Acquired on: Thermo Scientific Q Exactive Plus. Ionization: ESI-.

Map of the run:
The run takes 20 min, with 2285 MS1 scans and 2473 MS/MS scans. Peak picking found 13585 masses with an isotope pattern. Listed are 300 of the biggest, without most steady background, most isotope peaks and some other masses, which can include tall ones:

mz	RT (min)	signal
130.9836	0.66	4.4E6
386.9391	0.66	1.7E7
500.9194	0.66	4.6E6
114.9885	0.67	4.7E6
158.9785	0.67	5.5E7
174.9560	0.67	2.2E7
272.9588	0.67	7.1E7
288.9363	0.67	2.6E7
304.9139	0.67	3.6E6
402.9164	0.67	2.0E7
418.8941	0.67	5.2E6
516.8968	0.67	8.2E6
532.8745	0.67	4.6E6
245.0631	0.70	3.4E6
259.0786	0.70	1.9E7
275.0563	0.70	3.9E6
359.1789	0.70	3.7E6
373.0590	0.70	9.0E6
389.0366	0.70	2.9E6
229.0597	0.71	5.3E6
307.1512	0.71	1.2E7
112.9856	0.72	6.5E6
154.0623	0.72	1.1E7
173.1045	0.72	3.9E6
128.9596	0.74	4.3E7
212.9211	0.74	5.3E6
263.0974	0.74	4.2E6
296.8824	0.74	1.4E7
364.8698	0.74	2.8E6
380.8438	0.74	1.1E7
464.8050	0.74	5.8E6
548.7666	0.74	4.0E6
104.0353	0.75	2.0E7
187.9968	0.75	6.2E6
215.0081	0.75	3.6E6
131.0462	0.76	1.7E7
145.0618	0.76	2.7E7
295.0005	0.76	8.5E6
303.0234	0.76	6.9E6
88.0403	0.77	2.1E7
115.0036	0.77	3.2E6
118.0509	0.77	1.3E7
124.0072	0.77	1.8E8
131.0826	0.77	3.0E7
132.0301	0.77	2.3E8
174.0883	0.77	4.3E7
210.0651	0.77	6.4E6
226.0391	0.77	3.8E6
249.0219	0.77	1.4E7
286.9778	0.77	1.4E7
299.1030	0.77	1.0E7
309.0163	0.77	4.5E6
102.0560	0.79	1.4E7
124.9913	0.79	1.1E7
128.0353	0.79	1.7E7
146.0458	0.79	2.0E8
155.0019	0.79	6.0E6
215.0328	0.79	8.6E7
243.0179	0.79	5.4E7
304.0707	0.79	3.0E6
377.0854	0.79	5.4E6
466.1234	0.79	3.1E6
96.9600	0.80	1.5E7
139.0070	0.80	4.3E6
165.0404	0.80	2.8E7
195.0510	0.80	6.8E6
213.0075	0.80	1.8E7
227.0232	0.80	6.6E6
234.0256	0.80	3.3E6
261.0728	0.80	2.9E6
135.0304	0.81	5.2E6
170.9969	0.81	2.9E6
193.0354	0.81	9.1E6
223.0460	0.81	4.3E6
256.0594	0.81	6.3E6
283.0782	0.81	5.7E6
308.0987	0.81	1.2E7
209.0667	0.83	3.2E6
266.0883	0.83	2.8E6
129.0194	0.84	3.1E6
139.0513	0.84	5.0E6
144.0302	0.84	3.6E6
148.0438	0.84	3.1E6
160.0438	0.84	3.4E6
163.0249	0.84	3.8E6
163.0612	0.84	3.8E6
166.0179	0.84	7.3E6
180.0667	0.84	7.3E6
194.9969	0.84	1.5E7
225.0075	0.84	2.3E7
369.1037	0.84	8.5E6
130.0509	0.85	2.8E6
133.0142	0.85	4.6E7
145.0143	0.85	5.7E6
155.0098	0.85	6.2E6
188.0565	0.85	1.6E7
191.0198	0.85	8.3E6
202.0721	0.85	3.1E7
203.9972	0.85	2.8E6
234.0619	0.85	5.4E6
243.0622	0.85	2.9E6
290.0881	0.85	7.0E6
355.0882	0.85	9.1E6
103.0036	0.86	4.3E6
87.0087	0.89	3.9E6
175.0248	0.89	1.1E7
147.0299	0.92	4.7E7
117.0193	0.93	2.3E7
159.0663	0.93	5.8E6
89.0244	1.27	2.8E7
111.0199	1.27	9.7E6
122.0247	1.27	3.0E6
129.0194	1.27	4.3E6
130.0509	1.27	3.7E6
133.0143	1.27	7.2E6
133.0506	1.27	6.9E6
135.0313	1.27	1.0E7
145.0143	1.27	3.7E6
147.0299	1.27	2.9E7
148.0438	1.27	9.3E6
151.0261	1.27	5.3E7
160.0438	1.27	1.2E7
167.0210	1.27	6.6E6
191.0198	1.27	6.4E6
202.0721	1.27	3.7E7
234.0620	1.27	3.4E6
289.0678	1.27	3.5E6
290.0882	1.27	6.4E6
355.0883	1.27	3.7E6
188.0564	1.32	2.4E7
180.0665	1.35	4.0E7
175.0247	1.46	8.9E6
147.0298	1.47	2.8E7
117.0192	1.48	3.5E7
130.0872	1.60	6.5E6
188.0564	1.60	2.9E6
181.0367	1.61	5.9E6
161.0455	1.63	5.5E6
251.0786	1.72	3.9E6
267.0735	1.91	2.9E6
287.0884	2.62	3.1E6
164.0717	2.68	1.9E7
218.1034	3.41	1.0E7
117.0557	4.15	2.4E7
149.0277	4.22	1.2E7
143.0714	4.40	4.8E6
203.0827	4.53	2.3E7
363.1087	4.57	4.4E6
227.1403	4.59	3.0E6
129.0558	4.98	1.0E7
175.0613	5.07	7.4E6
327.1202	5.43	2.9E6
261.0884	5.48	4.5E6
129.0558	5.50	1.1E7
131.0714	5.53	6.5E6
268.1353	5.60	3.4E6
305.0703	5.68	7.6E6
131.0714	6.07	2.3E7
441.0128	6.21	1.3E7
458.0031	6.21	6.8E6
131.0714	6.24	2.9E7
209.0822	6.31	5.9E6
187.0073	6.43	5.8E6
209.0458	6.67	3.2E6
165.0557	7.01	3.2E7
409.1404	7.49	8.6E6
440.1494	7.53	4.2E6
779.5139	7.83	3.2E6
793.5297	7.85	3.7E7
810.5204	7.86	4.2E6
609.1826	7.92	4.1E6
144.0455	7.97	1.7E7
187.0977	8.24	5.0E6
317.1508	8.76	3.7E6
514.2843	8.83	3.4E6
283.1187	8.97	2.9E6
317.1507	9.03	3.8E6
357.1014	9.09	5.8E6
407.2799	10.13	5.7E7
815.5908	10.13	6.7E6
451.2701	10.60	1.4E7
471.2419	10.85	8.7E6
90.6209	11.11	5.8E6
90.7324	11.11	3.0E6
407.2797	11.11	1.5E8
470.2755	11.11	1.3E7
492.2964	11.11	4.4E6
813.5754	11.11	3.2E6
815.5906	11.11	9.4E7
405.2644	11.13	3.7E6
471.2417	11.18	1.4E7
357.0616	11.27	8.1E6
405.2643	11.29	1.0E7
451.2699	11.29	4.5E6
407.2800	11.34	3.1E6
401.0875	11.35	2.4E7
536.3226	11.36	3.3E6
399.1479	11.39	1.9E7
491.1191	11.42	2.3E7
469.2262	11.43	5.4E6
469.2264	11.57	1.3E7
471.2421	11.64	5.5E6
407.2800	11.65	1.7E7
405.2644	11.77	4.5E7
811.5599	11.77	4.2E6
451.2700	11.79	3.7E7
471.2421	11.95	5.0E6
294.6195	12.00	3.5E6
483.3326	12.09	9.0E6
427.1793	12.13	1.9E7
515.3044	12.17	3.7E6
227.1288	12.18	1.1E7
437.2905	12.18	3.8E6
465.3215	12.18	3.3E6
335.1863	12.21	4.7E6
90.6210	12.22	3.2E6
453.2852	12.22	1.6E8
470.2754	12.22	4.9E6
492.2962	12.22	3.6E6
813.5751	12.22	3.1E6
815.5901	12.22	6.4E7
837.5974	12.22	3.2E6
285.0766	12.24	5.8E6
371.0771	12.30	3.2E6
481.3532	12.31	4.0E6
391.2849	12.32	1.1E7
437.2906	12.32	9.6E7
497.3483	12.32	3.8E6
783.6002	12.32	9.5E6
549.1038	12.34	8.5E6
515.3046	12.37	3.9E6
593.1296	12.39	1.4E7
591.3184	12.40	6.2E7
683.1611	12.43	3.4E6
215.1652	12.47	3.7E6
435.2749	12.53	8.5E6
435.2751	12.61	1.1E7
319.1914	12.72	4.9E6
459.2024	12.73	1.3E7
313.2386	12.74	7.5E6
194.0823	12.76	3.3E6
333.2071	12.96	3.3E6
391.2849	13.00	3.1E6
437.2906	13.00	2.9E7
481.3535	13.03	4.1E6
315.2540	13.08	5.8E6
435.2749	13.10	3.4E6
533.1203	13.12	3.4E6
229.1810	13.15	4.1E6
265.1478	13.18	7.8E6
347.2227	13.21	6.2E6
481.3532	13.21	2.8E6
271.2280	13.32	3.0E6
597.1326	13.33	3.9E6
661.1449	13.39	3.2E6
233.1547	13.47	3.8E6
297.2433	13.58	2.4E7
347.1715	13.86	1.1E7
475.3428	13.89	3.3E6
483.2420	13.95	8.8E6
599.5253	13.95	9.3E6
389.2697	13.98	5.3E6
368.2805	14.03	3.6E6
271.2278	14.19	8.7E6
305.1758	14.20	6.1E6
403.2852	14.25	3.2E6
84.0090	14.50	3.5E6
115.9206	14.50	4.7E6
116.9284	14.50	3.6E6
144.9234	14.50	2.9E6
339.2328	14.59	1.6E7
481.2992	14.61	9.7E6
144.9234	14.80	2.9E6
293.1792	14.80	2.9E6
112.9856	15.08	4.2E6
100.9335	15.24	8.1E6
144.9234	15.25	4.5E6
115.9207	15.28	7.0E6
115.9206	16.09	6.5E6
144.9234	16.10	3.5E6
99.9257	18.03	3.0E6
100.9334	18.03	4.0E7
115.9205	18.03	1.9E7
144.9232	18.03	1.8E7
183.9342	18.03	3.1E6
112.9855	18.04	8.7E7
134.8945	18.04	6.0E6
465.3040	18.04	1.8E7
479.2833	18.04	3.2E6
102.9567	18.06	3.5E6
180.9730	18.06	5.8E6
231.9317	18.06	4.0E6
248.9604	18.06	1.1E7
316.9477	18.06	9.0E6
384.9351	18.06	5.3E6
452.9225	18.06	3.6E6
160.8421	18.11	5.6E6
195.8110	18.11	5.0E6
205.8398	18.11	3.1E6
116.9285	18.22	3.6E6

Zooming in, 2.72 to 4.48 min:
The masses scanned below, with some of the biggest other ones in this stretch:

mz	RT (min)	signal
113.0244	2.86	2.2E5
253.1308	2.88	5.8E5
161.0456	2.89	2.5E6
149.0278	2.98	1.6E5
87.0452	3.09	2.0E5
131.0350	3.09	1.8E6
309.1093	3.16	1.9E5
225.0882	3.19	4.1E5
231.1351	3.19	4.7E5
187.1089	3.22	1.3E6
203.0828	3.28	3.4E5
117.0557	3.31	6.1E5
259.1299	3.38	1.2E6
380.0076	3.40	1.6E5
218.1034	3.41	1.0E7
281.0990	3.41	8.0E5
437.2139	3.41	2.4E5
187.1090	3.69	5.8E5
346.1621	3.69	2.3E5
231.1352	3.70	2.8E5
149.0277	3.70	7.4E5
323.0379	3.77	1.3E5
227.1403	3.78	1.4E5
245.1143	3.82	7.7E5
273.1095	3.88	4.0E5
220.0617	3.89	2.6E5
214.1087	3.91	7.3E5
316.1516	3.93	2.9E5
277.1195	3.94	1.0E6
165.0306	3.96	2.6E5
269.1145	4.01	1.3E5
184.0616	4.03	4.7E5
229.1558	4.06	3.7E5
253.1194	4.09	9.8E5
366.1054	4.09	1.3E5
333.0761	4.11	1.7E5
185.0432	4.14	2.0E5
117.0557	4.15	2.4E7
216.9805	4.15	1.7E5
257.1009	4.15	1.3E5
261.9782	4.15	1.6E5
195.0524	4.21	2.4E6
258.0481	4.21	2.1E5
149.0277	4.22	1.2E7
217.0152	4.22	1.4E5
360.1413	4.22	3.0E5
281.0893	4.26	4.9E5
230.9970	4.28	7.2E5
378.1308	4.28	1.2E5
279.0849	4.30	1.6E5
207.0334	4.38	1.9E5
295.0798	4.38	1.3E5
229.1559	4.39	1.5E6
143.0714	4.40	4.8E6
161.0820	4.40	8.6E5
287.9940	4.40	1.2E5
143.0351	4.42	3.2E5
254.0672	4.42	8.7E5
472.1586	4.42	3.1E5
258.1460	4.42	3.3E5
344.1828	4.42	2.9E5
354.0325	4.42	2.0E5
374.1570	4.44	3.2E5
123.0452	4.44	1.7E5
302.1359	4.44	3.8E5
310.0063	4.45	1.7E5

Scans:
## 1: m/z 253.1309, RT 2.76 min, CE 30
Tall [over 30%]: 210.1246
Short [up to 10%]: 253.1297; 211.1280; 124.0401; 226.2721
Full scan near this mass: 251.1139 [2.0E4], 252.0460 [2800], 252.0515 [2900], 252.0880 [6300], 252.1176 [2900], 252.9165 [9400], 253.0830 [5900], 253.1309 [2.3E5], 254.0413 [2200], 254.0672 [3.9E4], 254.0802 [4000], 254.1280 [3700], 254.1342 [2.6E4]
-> Likely formula C11H18N4O3 ([M-H]-, ion C11H17N4O3-).
Annotated peaks: 253.1297: C11H17N4O3- (precursor); 210.1246: C10H16N3O2-
Structure candidates for C11H18N4O3 [M-H]-, most likely first: NC(=O)CN1CCC(NC(=O)C2CCCN2)C1=O (0.07); NC(=O)NCCCC1NC(=O)C2CCCN2C1=O (in silico) (0.03); not listed (0.90)

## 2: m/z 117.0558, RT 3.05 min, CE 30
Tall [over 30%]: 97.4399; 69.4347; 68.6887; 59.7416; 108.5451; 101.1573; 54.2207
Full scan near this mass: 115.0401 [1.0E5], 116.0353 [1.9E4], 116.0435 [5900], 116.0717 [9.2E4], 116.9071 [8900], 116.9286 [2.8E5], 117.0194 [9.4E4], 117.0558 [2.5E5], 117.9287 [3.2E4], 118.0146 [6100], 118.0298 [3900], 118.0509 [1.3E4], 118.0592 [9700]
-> The ion is C5H9O3-. A better scan would help confirm this. Much of the strong signal is not assigned to this ion. The spectrum may be mixed.

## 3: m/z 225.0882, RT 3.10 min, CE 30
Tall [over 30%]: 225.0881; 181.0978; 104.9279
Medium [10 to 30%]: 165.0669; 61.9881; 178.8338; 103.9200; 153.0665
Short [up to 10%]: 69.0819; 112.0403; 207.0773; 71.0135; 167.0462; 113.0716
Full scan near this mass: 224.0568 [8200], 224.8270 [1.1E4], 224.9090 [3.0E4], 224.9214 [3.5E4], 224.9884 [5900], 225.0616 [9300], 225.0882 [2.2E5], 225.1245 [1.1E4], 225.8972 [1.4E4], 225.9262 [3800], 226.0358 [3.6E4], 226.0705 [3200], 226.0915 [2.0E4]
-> The ion is C10H13N2O4-. Likely class: Carboxylic acids and derivatives.
Annotated peaks: 225.0881: C10H13N2O4- (precursor); 207.0773: C10H11N2O3-; 181.0978: C9H13N2O2-; 167.0462: C7H7N2O3-; 165.0669: C8H9N2O2-; 153.0665: C7H9N2O2-; 113.0716: C5H9N2O-; 112.0403: C5H6NO2-; 71.0135: C3H3O2-

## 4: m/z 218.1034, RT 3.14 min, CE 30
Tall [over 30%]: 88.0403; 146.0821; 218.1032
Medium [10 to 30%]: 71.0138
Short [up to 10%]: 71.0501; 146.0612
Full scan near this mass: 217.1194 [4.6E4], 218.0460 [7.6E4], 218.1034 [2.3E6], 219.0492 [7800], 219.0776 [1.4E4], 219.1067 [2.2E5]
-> [M-H]-, C9H17NO5, CC(C)(CO)C(O)C(=O)NCCC(=O)O, pantothenic acid [level 2]. Class: Organic oxygen compounds > Organooxygen compounds.
Annotated peaks: 218.1032: C9H16NO5- (precursor); 146.0821: C6H12NO3- from *NC(=O)C(O)C(C)(C)CO; 88.0403: C3H6NO2-; 71.0501: C4H7O- from *C(C)(C)CO; 71.0138: C3H3O2-

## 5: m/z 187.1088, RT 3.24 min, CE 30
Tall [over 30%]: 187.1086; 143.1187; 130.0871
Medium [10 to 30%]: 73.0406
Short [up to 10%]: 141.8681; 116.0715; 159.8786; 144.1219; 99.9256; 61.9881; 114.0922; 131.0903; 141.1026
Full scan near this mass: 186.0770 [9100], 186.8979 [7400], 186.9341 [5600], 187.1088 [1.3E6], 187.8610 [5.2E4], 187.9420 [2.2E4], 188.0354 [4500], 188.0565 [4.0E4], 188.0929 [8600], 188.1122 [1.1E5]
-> Putatively Gly-Leu (C8H16N2O3, [M-H]-): CC(C)CC(NC(=O)CN)C(=O)O The isomer Gly-Ile (CCC(C)C(NC(=O)CN)C(=O)O) fits about as well. (Carboxylic acids and derivatives).
Annotated peaks: 187.1086: C8H15N2O3- (precursor); 143.1187: C7H15N2O-; 141.1026: C7H13N2O-; 130.0871: C6H12NO2-; 114.0922: C6H12NO-; 73.0406: C2H5N2O-

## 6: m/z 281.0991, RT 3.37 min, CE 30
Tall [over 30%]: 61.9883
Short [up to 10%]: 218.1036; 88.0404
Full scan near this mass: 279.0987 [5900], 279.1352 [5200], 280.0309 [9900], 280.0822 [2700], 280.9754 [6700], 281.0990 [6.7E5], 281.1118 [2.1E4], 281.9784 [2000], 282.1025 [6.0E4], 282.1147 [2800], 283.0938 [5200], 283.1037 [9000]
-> This mass peaks at the same time as that of scan 4, and the two masses fit one molecule, C9H17NO5, as [M-H]- there and [M+NO3]- here. The ion is then C9H17N2O8-.

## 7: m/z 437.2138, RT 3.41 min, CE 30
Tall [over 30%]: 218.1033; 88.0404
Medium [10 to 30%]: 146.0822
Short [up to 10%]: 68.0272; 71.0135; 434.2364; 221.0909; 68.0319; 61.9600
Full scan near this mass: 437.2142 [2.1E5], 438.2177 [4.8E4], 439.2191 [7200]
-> This mass peaks at the same time as that of scan 4, and the two masses fit one molecule, C9H17NO5, as [M-H]- there and [2M-H]- here. So this ion is probably C18H33N2O10-.
Annotated peaks: 218.1033: C9H16NO5-; 146.0822: C6H12NO3-; 88.0404: C3H6NO2-

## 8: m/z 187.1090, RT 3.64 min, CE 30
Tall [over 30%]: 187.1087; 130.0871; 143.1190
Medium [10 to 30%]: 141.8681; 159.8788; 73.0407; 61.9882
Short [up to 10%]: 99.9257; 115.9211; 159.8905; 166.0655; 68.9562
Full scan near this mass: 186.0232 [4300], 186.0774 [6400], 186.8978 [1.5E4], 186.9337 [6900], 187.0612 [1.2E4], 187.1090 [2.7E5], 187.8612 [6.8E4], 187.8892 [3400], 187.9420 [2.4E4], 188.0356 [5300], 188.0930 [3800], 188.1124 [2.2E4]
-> The ion is C8H15N2O3-. Likely class: Carboxylic acids and derivatives.
Annotated peaks: 187.1087: C8H15N2O3- (precursor); 143.1190: C7H15N2O-; 130.0871: C6H12NO2-; 73.0407: C2H5N2O-

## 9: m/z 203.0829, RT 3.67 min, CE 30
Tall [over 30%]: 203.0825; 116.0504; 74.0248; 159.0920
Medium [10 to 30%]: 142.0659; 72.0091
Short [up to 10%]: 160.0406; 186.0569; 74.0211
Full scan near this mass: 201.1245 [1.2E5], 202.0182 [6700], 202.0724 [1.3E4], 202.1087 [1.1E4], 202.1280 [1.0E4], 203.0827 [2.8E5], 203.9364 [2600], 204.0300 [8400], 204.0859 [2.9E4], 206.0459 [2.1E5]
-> [M-H]- of Tryptophan (C11H12N2O2); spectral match. NC(Cc1c[nH]c2ccccc12)C(=O)O. (Organoheterocyclic compounds > Indoles and derivatives).
Annotated peaks: 203.0825: C11H11N2O2- (precursor); 159.0920: C10H11N2-; 142.0659: C10H8N-; 116.0504: C8H6N- from *c1c[nH]c2ccccc12; 74.0248: C2H4NO2- glycinate; 72.0091: C2H2NO2-

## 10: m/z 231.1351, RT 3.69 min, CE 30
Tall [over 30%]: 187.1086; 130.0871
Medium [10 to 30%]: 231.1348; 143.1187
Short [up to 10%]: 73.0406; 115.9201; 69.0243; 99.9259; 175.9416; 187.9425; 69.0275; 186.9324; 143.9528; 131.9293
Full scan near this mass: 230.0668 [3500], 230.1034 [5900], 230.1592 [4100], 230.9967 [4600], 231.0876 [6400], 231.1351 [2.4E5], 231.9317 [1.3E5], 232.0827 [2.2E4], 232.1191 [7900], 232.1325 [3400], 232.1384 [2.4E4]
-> Likely formula C10H20N2O4 ([M-H]-, ion C10H19N2O4-). Likely class: Carboxylic acids and derivatives.
Annotated peaks: 231.1348: C10H19N2O4- (precursor); 187.1086: C8H15N2O3-; 143.1187: C7H15N2O-; 130.0871: C6H12NO2-; 73.0406: C2H5N2O-

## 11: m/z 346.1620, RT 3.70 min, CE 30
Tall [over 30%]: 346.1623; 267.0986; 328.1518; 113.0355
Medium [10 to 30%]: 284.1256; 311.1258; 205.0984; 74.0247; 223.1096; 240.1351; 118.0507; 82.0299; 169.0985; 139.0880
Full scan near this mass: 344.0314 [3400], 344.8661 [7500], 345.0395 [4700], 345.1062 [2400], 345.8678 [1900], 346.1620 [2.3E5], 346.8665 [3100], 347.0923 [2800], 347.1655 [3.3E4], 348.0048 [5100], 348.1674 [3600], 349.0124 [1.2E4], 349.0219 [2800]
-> Likely formula C14H25N3O7 ([M-H]-, ion C14H24N3O7-). Likely class: Polypeptides.
Annotated peaks: 346.1623: C14H24N3O7- (precursor); 328.1518: C14H22N3O6-; 284.1256: C12H18N3O5-; 267.0986: C12H15N2O5-; 240.1351: C11H18N3O3-; 205.0984: C11H13N2O2-; 169.0985: C8H13N2O2-; 139.0880: C7H11N2O-; 118.0507: C4H8NO3-; 113.0355: C4H5N2O2-; 82.0299: C4H4NO-; 74.0247: C2H4NO2-
Structure candidates for C14H25N3O7 [M-H]-, most likely first: Asp-Ile-Thr, CCC(C)C(NC(=O)C(N)CC(=O)O)C(=O)NC(C(=O)O)C(C)O (0.16); Asp-Leu-Thr, CC(C)CC(NC(=O)C(N)CC(=O)O)C(=O)NC(C(=O)O)C(C)O (0.16); not listed (0.68)

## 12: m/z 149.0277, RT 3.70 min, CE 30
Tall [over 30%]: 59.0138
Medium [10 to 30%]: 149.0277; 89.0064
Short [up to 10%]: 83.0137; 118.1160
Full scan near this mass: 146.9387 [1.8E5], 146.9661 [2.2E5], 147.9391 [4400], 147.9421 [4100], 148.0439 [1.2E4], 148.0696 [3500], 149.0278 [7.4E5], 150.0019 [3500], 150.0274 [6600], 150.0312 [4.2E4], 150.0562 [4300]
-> The ion is C5H9O3S-.
Annotated peaks: 149.0277: C5H9O3S- (precursor); 89.0064: C3H5OS-; 83.0137: C4H3O2-; 59.0138: C2H3O2-

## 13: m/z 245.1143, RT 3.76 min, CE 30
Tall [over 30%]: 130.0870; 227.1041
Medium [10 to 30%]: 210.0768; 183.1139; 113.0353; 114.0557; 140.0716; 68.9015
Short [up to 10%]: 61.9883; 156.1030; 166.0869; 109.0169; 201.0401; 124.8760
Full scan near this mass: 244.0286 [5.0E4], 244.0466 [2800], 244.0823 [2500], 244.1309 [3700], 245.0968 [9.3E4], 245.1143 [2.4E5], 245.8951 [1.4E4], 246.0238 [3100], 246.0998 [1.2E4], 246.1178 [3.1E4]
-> Likely formula C10H18N2O5 ([M-H]-, ion C10H17N2O5-). Likely class: Carboxylic acids and derivatives.
Annotated peaks: 227.1041: C10H15N2O4-; 210.0768: C10H12NO4-; 183.1139: C9H15N2O2-; 166.0869: C9H12NO2-; 156.1030: C8H14NO2-; 140.0716: C7H10NO2-; 130.0870: C6H12NO2-; 114.0557: C5H8NO2-; 113.0353: C4H5N2O2-
Structure candidates for C10H18N2O5 [M-H]-, most likely first: aspartylleucine, CC(C)CC(NC(=O)C(N)CC(=O)O)C(=O)O (0.16); Asp-Ile, CCC(C)C(NC(=O)C(N)CC(=O)O)C(=O)O (0.14); not listed (0.70)

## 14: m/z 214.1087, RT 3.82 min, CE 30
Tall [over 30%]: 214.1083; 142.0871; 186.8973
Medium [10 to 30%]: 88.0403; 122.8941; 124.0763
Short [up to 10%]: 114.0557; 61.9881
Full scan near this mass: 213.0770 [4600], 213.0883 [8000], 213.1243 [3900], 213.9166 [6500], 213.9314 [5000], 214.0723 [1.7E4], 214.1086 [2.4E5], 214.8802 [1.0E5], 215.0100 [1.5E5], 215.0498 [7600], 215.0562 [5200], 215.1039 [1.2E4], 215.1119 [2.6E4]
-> Likely formula C10H17NO4 ([M-H]-, ion C10H16NO4-). Likely class: Carboxylic acids and derivatives.
Annotated peaks: 214.1083: C10H16NO4- (precursor); 142.0871: C7H12NO2-; 124.0763: C7H10NO-; 114.0557: C5H8NO2-; 88.0403: C3H6NO2-

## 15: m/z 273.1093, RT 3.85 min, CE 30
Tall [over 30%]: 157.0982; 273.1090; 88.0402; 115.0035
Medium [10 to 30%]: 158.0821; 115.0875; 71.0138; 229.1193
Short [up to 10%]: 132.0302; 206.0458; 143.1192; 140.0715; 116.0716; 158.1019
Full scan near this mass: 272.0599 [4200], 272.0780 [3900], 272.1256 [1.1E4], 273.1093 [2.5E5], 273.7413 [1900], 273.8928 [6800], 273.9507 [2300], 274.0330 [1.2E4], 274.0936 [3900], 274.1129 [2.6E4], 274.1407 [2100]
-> The ion is C11H17N2O6-.
Annotated peaks: 273.1090: C11H17N2O6- (precursor); 229.1193: C10H17N2O4-; 206.0458: C10H8NO4-; 158.0821: C7H12NO3-; 157.0982: C7H13N2O2-; 143.1192: C7H15N2O-; 140.0715: C7H10NO2-; 132.0302: C4H6NO4-; 116.0716: C5H10NO2-; 115.0875: C5H11N2O-; 115.0035: C4H3O4-; 88.0402: C3H6NO2-; 71.0138: C3H3O2-

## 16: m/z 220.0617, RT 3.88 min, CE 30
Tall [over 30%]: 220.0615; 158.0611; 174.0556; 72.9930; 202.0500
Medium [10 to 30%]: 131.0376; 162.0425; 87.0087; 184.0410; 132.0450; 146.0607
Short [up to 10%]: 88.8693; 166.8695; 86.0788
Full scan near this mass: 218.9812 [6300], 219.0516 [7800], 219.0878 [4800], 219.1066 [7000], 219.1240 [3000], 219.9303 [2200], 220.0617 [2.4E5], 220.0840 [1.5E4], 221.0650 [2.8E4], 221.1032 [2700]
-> The ion is C11H10NO4-. Likely class: Indoles and derivatives.
Annotated peaks: 220.0615: C11H10NO4- (precursor); 202.0500: C11H8NO3-; 184.0410: C11H6NO2-; 174.0556: C10H8NO2-; 158.0611: C10H8NO-; 146.0607: C9H8NO-; 132.0450: C8H6NO-; 131.0376: C8H5NO-•; 87.0087: C3H3O3-; 72.9930: C2HO3-

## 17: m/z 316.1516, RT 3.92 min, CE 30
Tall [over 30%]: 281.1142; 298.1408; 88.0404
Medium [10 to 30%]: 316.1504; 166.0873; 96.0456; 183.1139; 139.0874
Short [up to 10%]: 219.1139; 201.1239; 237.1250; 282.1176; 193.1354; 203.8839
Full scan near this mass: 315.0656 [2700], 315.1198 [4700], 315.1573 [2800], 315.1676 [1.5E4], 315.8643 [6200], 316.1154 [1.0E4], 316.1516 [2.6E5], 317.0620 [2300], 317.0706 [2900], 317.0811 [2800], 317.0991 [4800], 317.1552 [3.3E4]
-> Likely formula C13H23N3O6 ([M-H]-, ion C13H22N3O6-). Likely class: Polypeptides.
Annotated peaks: 316.1504: C13H22N3O6- (precursor); 298.1408: C13H20N3O5-; 281.1142: C13H17N2O5-; 237.1250: C12H17N2O3-; 219.1139: C12H15N2O2-; 201.1239: C9H17N2O3-; 193.1354: C11H17N2O-; 183.1139: C9H15N2O2-; 166.0873: C9H12NO2-; 139.0874: C7H11N2O-; 96.0456: C5H6NO-; 88.0404: C3H6NO2-

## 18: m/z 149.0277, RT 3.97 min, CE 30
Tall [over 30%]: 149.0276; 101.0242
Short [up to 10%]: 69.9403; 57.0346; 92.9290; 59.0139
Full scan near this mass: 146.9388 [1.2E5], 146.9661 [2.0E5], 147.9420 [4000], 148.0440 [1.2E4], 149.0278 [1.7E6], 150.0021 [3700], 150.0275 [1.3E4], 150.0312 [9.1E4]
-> Likely formula C5H10O3S ([M-H]-, ion C5H9O3S-).
Annotated peaks: 149.0276: C5H9O3S- (precursor); 101.0242: C4H5O3-; 59.0139: C2H3O2-; 57.0346: C3H5O-
Structure candidates for C5H10O3S [M-H]-, most likely first: 2-hydroxy-4-(methylthio)butanoate, CSCCC(O)C(=O)O (0.48); 4-hydroxy-4-methylsulfanylbutanoic acid, CSC(O)CCC(=O)O (0.13); 5-(hydroxymethyl)-3-methyloxathiolan-4-ol, CC1SOC(CO)C1O (0.07); not listed (0.32)

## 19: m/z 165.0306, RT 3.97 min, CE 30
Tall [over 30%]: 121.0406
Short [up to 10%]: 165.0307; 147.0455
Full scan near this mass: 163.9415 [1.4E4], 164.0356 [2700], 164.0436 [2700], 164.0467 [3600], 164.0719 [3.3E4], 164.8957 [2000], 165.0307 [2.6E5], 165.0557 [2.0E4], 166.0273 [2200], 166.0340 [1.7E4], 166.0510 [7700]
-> Likely formula C7H6N2O3 ([M-H]-, ion C7H5N2O3-).
Annotated peaks: 165.0307: C7H5N2O3- (precursor); 121.0406: C6H5N2O-

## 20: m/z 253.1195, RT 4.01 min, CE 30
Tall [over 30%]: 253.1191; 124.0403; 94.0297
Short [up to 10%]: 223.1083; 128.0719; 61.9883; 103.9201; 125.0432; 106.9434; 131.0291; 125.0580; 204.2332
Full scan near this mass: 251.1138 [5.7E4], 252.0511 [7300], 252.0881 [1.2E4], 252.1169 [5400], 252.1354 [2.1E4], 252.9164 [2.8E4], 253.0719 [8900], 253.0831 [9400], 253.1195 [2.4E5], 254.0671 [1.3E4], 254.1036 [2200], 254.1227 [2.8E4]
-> Likely formula C12H18N2O4 ([M-H]-, ion C12H17N2O4-).
Annotated peaks: 253.1191: C12H17N2O4- (precursor); 223.1083: C11H15N2O3-; 128.0719: C6H10NO2-; 124.0403: C6H6NO2-; 94.0297: C5H4NO-
Structure candidates for C12H18N2O4 [M-H]-, most likely first: pyrraline, NC(CCCCn1c(C=O)ccc1CO)C(=O)O (0.23); Pyridosine, Cc1cc(=O)c(O)cn1CCCCC(N)C(=O)O (0.06); NC(CCCC[n+]1cc([O-])cc(CO)c1)C(=O)O (0.03); CCCCC(Nn1c(C=O)ccc1CO)C(=O)O (0.03); not listed (0.65)

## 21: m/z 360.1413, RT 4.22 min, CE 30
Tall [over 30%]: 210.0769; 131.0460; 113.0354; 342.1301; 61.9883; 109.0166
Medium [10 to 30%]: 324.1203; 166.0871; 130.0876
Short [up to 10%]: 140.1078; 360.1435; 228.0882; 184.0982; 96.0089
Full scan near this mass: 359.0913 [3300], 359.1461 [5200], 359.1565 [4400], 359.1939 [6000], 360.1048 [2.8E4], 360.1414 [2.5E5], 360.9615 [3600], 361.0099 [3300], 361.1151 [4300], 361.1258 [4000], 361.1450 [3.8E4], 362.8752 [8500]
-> The ion is C14H22N3O8-. Likely class: Polypeptides.
Annotated peaks: 360.1435: C14H22N3O8- (precursor); 342.1301: C14H20N3O7-; 324.1203: C14H18N3O6-; 228.0882: C10H14NO5-; 210.0769: C10H12NO4-; 184.0982: C9H14NO3-; 166.0871: C9H12NO2-; 140.1078: C8H14NO-; 131.0460: C4H7N2O3-; 130.0876: C6H12NO2-; 113.0354: C4H5N2O2-; 109.0166: C5H3NO2-•; 96.0089: C4H2NO2-

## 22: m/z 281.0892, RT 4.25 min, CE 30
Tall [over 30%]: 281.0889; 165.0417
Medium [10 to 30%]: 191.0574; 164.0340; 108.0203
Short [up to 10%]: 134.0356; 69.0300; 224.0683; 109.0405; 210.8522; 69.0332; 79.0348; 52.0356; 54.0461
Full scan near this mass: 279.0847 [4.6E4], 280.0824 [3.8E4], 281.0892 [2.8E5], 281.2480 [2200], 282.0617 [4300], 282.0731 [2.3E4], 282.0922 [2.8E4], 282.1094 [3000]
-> The ion is C11H13N4O5-. Likely class: Purine nucleosides.
Annotated peaks: 281.0889: C11H13N4O5- (precursor); 191.0574: C8H7N4O2-; 165.0417: C6H5N4O2-; 164.0340: C6H4N4O2-•; 134.0356: C6H4N3O-; 108.0203: C4H2N3O-

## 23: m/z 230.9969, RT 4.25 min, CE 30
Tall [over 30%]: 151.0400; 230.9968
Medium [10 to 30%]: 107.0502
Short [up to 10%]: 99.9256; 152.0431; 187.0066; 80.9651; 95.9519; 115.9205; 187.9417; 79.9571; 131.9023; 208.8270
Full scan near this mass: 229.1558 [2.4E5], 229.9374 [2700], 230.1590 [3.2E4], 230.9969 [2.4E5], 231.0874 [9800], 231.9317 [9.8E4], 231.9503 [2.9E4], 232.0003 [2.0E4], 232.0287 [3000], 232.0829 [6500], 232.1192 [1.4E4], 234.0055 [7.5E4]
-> Likely formula C8H8O6S ([M-H]-, ion C8H7O6S-).
Annotated peaks: 230.9968: C8H7O6S- (precursor); 151.0400: C8H7O3-; 107.0502: C7H7O-
Structure candidates for C8H8O6S [M-H]-, most likely first: 2-[4-(sulfooxy)phenyl]acetic acid, O=C(O)Cc1ccc(OS(=O)(=O)O)cc1 (0.30); 3-Hydroxyphenylaceitic acid sulfate, O=C(O)Cc1cccc(OS(=O)(=O)O)c1 (0.04); not listed (0.66)

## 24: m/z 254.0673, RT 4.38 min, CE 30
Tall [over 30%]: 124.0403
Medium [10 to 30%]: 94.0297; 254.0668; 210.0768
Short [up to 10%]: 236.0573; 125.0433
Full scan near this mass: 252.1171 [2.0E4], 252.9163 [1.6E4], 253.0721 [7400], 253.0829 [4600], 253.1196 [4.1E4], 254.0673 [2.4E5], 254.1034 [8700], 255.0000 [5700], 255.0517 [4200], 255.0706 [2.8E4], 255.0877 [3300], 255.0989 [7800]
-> Likely formula C11H13NO6 ([M-H]-, ion C11H12NO6-).
Annotated peaks: 254.0668: C11H12NO6- (precursor); 210.0768: C10H12NO4-; 124.0403: C6H6NO2-; 94.0297: C5H4NO-
Structure candidates for C11H13NO6 [M-H]-, most likely first: O=Cc1ccc(CO)n1C(CCC(=O)O)C(=O)O (in silico) (0.19); 2-(3-hydroxy-2-methyl-4-oxo-1-pyridinyl)pentanedioic acid, Cc1c(O)c(=O)ccn1C(CCC(=O)O)C(=O)O (0.03); not listed (0.78)

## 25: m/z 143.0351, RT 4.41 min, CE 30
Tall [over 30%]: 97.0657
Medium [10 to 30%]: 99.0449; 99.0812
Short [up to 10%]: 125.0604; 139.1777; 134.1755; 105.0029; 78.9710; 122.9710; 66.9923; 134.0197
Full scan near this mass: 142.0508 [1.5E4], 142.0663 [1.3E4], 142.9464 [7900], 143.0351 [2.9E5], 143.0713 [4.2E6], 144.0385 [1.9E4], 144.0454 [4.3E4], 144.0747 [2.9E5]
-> Ion formula probably C6H7O4-. The spectrum may be mixed.

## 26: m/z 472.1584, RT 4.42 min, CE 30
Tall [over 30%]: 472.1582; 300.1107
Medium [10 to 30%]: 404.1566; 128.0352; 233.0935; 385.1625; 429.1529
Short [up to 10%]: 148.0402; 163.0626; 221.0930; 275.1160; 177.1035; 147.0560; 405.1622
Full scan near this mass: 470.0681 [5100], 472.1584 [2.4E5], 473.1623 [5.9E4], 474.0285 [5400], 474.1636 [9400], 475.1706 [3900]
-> Likely formula C20H23N7O7 ([M-H]-, ion C20H22N7O7-). Likely class: Carboxylic acids and derivatives.
Annotated peaks: 472.1582: C20H22N7O7- (precursor); 429.1529: C19H21N6O6-; 404.1566: C18H22N5O6-; 385.1625: C18H21N6O4-; 300.1107: C14H14N5O3-; 275.1160: C15H17NO4-•; 233.0935: C12H13N2O3-; 221.0930: C11H13N2O3-; 177.1035: C10H13N2O-; 163.0626: C7H7N4O-; 148.0402: C8H6NO2-; 147.0560: C8H7N2O-; 128.0352: C5H6NO3-
Structure candidates for C20H23N7O7 [M-H]-, most likely first: N=c1nc(O)c2c([nH]1)N=CC(CNc1ccc(C(=O)NC(CCC(=O)O)C(=O)O)cc1)N2CO (0.14); CN1C(=O)c2nc(N)nc(=O)n2CC1CNc1ccc(C(=O)NC(CCC(=O)O)C(=O)O)cc1 (0.07); Nc1nc(O)c2c(n1)NC(CNc1ccc(C(=O)NC(CCC(=O)O)C(=O)O)cc1)CN2C=O (0.04); not listed (0.75)

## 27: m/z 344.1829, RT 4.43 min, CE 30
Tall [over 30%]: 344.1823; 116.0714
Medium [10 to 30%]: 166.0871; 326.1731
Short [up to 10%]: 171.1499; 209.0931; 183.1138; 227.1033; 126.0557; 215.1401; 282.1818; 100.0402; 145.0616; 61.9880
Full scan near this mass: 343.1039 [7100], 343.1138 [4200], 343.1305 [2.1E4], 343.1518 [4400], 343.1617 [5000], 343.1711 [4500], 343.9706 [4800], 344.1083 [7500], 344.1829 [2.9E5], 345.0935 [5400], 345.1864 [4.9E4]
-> Likely formula C15H27N3O6 ([M-H]-, ion C15H26N3O6-). Likely class: Polypeptides.
Annotated peaks: 344.1823: C15H26N3O6- (precursor); 282.1818: C14H24N3O3-; 227.1033: C10H15N2O4-; 215.1401: C10H19N2O3-; 209.0931: C10H13N2O3-; 183.1138: C9H15N2O2-; 171.1499: C9H19N2O-; 166.0871: C9H12NO2-; 145.0616: C5H9N2O3-; 126.0557: C6H8NO2-; 116.0714: C5H10NO2-; 100.0402: C4H6NO2-
Structure candidates for C15H27N3O6 [M-H]-, most likely first: Glu-Val-Val, CC(C)C(NC(=O)C(NC(=O)C(N)CCC(=O)O)C(C)C)C(=O)O (0.50); not listed (0.50)

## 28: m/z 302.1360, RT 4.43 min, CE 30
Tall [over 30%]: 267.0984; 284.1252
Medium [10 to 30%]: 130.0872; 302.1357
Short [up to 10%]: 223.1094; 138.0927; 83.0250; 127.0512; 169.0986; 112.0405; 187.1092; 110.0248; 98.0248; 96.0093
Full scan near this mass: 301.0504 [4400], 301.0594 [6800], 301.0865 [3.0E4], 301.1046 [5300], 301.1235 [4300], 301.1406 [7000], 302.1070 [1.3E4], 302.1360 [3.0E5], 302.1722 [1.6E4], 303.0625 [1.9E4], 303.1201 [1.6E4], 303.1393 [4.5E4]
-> Likely formula C12H21N3O6 ([M-H]-, ion C12H20N3O6-). Likely class: Polypeptides.
Annotated peaks: 302.1357: C12H20N3O6- (precursor); 284.1252: C12H18N3O5-; 267.0984: C12H15N2O5-; 223.1094: C11H15N2O3-; 187.1092: C8H15N2O3-; 169.0986: C8H13N2O2-; 138.0927: C8H12NO-; 130.0872: C6H12NO2-; 127.0512: C5H7N2O2-; 112.0405: C5H6NO2-; 110.0248: C5H4NO2-; 98.0248: C4H4NO2-; 96.0093: C4H2NO2-; 83.0250: C3H3N2O-
Structure candidates for C12H21N3O6 [M-H]-, most likely first: Asp-Gly-Leu, CC(C)CC(NC(=O)CNC(=O)C(N)CC(=O)O)C(=O)O (0.18); Asp-Gly-Ile, CCC(C)C(NC(=O)CNC(=O)C(N)CC(=O)O)C(=O)O (0.08); not listed (0.74)

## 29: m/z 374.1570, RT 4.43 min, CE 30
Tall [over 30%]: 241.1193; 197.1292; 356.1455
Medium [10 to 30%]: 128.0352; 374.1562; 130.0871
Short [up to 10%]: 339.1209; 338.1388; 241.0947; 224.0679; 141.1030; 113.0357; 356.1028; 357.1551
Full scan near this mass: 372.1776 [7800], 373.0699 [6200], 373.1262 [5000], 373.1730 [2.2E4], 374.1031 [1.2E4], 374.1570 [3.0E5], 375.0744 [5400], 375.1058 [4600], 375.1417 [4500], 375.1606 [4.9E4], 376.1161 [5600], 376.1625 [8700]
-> Likely formula C15H25N3O8 ([M-H]-, ion C15H24N3O8-). Likely class: Polypeptides.
Annotated peaks: 374.1562: C15H24N3O8- (precursor); 356.1455: C15H22N3O7-; 241.1193: C11H17N2O4-; 224.0679: C9H10N3O4-; 197.1292: C10H17N2O2-; 130.0871: C6H12NO2-; 128.0352: C5H6NO3-

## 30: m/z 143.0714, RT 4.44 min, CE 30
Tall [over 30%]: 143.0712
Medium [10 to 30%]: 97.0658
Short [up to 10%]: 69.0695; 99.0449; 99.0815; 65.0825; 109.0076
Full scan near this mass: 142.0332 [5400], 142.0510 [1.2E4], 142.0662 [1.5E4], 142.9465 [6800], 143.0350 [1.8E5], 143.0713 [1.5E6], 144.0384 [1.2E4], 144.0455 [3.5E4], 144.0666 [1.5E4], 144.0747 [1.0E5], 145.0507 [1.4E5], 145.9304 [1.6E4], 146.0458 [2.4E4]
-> The ion is C7H11O3-.
Annotated peaks: 143.0712: C7H11O3- (precursor); 99.0815: C6H11O-; 99.0449: C5H7O2-; 97.0658: C6H9O-

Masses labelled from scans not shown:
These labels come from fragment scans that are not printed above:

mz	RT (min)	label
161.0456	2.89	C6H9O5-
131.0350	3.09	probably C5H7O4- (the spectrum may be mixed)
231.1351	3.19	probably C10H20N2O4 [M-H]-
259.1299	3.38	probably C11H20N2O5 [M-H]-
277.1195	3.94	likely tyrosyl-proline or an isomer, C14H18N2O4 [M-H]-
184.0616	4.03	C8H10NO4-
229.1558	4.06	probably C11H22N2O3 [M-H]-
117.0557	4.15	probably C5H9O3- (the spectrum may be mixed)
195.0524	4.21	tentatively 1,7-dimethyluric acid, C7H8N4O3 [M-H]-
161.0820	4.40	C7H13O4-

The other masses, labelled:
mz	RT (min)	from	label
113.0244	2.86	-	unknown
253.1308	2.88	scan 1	probably C11H18N4O3 [M-H]-
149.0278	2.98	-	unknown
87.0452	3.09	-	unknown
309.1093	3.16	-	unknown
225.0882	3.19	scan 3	C10H13N2O4-
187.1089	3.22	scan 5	putatively Gly-Leu or an isomer, C8H16N2O3 [M-H]-
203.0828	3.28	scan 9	putatively Tryptophan, C11H12N2O2 [M-H]-
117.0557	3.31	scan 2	probably C5H9O3- (the spectrum may be mixed)
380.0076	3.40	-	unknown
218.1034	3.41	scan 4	putatively pantothenic acid, C9H17NO5 [M-H]-
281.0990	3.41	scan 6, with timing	probably [M+NO3]- of the molecule that gives 218.1034 (putatively pantothenic acid)
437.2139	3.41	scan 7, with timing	probably [2M-H]- of the molecule that gives 218.1034 (putatively pantothenic acid)
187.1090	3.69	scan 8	C8H15N2O3-
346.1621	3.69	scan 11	probably C14H25N3O7 [M-H]-
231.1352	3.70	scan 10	probably C10H20N2O4 [M-H]-
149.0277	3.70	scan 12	C5H9O3S-
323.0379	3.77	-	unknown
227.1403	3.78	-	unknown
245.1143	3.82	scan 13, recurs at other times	probably C10H18N2O5 [M-H]- (perhaps background, or a peak's tail)
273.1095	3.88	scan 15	C11H17N2O6-
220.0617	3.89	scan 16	C11H10NO4-
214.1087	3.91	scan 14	probably C10H17NO4 [M-H]-
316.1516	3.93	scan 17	probably C13H23N3O6 [M-H]-
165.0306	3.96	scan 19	probably C7H6N2O3 [M-H]-
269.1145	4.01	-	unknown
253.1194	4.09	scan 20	probably C12H18N2O4 [M-H]-
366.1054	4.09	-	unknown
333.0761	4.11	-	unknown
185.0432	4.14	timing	probably [M-H+HCOONa]- of the molecule that gives 117.0557 (C5H10O3)
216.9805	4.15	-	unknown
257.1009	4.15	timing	probably [2M+Na-2H]- of the molecule that gives 117.0557 (C5H10O3)
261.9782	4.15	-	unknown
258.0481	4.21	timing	probably [M+NO3]- of the molecule that gives 195.0524 (tentatively 1,7-dimethyluric acid)
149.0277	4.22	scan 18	probably C5H10O3S [M-H]-
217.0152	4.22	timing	probably [M-H+HCOONa]- of the molecule that gives 149.0277 (C5H10O3S)
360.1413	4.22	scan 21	C14H22N3O8-
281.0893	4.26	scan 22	C11H13N4O5-
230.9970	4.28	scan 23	probably C8H8O6S [M-H]-
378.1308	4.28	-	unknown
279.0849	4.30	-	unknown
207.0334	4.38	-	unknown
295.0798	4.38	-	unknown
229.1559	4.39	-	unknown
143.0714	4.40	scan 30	C7H11O3-
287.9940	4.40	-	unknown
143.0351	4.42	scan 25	tentatively C6H7O4- (the spectrum may be mixed)
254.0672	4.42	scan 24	probably C11H13NO6 [M-H]-
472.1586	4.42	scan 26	probably C20H23N7O7 [M-H]-
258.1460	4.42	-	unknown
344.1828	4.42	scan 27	probably C15H27N3O6 [M-H]-
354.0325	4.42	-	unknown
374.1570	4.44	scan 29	probably C15H25N3O8 [M-H]-
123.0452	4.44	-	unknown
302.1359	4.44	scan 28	probably C12H21N3O6 [M-H]-
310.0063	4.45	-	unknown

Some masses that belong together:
- At 3.41 min, 3 masses probably come from one molecule, putatively pantothenic acid (C9H17NO5): 218.1034 [M-H]-, 281.0990 [M+NO3]- and 437.2139 [2M-H]-.
- At 4.15 min, 3 masses probably come from one molecule, C5H10O3: 117.0557 [M-H]-, 185.0432 [M-H+HCOONa]- and 257.1009 [2M+Na-2H]-.
- At 4.21 min, 2 masses probably come from one molecule, tentatively 1,7-dimethyluric acid (C7H8N4O3): 195.0524 [M-H]- and 258.0481 [M+NO3]-.
- At 4.22 min, 2 masses probably come from one molecule, C5H10O3S: 149.0277 [M-H]- and 217.0152 [M-H+HCOONa]-.